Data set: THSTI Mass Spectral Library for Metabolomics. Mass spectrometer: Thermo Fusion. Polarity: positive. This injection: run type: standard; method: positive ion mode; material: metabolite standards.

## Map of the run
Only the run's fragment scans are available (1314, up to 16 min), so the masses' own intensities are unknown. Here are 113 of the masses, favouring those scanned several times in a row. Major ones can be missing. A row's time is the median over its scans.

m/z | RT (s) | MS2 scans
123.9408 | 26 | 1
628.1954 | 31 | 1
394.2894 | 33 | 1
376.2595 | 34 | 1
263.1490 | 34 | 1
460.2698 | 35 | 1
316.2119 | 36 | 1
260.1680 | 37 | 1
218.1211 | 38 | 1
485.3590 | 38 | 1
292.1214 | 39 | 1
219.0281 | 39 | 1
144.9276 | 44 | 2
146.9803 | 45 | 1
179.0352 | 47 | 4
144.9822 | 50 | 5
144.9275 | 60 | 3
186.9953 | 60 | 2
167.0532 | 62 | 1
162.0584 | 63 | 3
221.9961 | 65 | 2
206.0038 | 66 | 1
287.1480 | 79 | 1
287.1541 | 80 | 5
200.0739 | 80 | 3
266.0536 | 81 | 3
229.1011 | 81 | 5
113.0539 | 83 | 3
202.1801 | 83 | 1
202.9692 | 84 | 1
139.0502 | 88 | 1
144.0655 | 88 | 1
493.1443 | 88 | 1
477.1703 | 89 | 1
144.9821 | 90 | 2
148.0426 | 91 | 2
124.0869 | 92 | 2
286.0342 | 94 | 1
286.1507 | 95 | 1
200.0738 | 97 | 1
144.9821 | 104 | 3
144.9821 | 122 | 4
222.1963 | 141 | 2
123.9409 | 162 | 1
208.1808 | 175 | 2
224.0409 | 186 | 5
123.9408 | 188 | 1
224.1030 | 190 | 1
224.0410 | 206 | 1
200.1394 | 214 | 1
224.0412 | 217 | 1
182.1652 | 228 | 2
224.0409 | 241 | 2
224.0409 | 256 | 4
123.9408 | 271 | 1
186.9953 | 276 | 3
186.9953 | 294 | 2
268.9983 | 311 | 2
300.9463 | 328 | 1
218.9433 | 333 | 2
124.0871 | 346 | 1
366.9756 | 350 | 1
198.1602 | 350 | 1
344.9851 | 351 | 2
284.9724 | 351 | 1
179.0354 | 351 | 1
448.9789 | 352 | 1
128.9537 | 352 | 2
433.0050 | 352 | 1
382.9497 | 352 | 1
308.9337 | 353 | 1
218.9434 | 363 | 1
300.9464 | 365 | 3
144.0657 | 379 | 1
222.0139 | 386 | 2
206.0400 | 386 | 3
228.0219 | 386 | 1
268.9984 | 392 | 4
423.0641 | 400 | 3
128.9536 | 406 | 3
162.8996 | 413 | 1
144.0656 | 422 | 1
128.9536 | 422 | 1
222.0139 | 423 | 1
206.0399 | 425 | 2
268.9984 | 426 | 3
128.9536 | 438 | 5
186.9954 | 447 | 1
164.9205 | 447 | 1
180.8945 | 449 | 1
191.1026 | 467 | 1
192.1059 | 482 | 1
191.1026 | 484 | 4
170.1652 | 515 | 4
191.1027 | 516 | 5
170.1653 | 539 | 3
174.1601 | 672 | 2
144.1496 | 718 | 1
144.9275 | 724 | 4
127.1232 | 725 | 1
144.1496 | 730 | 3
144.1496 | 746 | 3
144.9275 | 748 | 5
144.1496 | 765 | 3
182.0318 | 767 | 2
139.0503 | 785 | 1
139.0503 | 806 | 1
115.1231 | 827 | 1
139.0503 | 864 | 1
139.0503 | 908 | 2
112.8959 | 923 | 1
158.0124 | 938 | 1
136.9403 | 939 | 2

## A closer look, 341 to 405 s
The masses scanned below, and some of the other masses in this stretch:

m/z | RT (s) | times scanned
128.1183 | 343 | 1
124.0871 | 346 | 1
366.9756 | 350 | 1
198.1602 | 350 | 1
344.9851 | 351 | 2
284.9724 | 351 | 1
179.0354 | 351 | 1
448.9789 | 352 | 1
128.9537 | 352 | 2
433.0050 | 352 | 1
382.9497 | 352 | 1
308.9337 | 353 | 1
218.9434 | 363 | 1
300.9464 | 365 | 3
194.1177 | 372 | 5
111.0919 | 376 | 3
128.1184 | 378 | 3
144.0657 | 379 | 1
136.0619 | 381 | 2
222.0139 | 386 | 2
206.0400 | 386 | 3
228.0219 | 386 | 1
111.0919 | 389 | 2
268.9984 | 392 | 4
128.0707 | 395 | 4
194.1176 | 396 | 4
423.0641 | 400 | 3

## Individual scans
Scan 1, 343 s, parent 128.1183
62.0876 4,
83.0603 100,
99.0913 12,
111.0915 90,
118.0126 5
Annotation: Ion C6H14N3+, likely [M+H]+ of C6H13N3; structure open.

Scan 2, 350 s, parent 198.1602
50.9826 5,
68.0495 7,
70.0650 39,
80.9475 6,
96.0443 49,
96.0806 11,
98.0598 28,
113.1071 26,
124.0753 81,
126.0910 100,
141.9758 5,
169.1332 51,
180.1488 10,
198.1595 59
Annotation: Peaks explained: 169.1332 C9H17N2O+, 126.0910 C7H12NO+, 124.0753 C7H10NO+, 98.0598 C5H8NO+, 96.0443 C5H6NO+, 70.0650 C4H8N+. Best ion formula, uncertain: C10H20N3O+.

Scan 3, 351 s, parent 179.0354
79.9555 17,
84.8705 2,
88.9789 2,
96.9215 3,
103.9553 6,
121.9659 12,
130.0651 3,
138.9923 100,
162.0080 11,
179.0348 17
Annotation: Likely inorganic or metal-containing ion.

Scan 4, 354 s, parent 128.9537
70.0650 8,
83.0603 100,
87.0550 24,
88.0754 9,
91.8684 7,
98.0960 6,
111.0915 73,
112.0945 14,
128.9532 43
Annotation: Formula: undetermined. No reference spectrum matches.

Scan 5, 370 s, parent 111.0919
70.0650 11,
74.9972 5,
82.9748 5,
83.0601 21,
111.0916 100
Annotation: Peaks explained: 83.0601 C4H7N2+, 70.0650 C4H8N+. The ion is C6H11N2+.

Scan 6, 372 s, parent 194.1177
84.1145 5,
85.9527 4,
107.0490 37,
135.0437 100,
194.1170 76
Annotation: Assigned ions: 135.0437 C8H7O2+, 107.0490 C7H7O+. The ion is C11H16NO2+.

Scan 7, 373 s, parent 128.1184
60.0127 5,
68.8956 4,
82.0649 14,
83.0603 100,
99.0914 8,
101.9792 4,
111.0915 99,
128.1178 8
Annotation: Assigned product ions: 111.0915 C6H11N2+, 99.0914 C5H11N2+, 83.0603 C4H7N2+, 82.0649 C5H8N+. Ion C6H14N3+, likely [M+H]+ of C6H13N3; structure open.

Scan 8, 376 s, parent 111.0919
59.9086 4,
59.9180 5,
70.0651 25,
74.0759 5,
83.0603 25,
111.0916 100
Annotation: Assigned ions: 83.0603 C4H7N2+, 70.0651 C4H8N+. The ion is C6H11N2+.

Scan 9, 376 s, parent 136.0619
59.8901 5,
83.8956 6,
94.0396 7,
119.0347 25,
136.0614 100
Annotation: Assigned product ions: 119.0347 C5H3N4+, 94.0396 C4H4N3+. The ion is C5H6N5+. Class: Imidazopyrimidines.

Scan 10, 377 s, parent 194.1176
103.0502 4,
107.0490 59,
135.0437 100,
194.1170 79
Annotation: Assigned ions: 135.0437 C8H7O2+, 107.0490 C7H7O+. The ion is C11H16NO2+.

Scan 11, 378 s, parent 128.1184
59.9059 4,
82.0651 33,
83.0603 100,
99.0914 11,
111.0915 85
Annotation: Peaks explained: 111.0915 C6H11N2+, 83.0603 C4H7N2+, 82.0651 C5H8N+. Ion C6H14N3+, likely [M+H]+ of C6H13N3; structure open.

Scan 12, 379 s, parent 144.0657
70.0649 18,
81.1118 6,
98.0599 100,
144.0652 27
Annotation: Assigned product ions: 98.0599 C5H8NO+, 70.0649 C4H8N+. Ion C6H10NO3+, likely [M+H]+ of C6H9NO3; structure open. Class: Carboxylic acids and derivatives.

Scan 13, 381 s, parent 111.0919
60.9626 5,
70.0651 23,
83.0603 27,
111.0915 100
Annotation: Fragments: 83.0603 C4H7N2+, 70.0651 C4H8N+. The ion is C6H11N2+.

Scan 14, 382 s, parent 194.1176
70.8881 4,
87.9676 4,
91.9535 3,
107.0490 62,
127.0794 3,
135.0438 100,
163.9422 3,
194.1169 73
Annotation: Assigned ions: 135.0438 C8H7O2+, 107.0490 C7H7O+. The ion is C11H16NO2+.

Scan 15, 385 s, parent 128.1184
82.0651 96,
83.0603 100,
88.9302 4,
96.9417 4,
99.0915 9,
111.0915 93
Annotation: Assigned product ions: 111.0915 C6H11N2+, 83.0603 C4H7N2+, 82.0651 C5H8N+. Ion C6H14N3+, likely [M+H]+ of C6H13N3; structure open.

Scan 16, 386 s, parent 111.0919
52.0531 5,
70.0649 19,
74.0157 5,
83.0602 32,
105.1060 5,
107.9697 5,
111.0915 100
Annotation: Assigned ions: 83.0602 C4H7N2+, 70.0649 C4H8N+. The ion is C6H11N2+.

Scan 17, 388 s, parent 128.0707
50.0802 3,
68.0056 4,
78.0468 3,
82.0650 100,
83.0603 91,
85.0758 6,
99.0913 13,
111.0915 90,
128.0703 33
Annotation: Neutral losses: CH2O2 to 82.0650. The ion is C6H10NO2+. Some main peaks are unassigned, so the spectrum may be mixed.

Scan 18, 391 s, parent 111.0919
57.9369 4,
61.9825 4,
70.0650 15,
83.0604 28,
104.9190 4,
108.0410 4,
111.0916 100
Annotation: The ion is C6H11N2+.

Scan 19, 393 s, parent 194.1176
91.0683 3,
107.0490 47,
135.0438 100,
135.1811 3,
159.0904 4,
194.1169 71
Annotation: The ion is C11H16NO2+.

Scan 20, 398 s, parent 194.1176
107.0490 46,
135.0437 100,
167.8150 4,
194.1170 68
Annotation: The ion is C11H16NO2+.

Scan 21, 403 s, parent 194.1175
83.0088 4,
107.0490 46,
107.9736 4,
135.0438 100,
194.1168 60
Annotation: The ion is C11H16NO2+.

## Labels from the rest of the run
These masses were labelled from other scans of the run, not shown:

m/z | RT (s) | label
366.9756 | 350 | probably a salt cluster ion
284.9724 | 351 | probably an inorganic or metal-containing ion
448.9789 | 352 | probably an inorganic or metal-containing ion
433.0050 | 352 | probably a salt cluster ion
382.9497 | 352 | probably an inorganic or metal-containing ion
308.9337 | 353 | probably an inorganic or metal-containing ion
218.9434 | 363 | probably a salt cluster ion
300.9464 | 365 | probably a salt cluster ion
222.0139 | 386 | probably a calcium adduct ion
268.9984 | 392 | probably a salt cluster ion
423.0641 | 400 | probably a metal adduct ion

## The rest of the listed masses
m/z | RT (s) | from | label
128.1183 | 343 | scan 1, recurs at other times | probably C6H13N3 [M+H]+ (perhaps background, or a peak's tail)
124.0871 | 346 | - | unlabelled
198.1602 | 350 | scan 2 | tentatively C10H20N3O+
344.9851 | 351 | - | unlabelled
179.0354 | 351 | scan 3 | probably an inorganic or metal-containing ion
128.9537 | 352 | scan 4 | unlabelled
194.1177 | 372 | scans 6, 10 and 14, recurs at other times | C11H16NO2+ (perhaps background, or a peak's tail)
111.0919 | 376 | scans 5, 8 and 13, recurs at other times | C6H11N2+ (perhaps background, or a peak's tail)
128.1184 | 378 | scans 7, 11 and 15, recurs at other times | probably C6H13N3 [M+H]+ (perhaps background, or a peak's tail)
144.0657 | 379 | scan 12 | probably C6H9NO3 [M+H]+
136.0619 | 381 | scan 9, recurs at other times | C5H6N5+ (perhaps background, or a peak's tail)
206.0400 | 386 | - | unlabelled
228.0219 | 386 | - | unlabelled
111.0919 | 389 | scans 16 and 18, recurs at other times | C6H11N2+ (perhaps background, or a peak's tail)
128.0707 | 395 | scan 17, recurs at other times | probably C6H10NO2+ (the spectrum may be mixed) (perhaps background, or a peak's tail)
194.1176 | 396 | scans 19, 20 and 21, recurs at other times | C11H16NO2+ (perhaps background, or a peak's tail)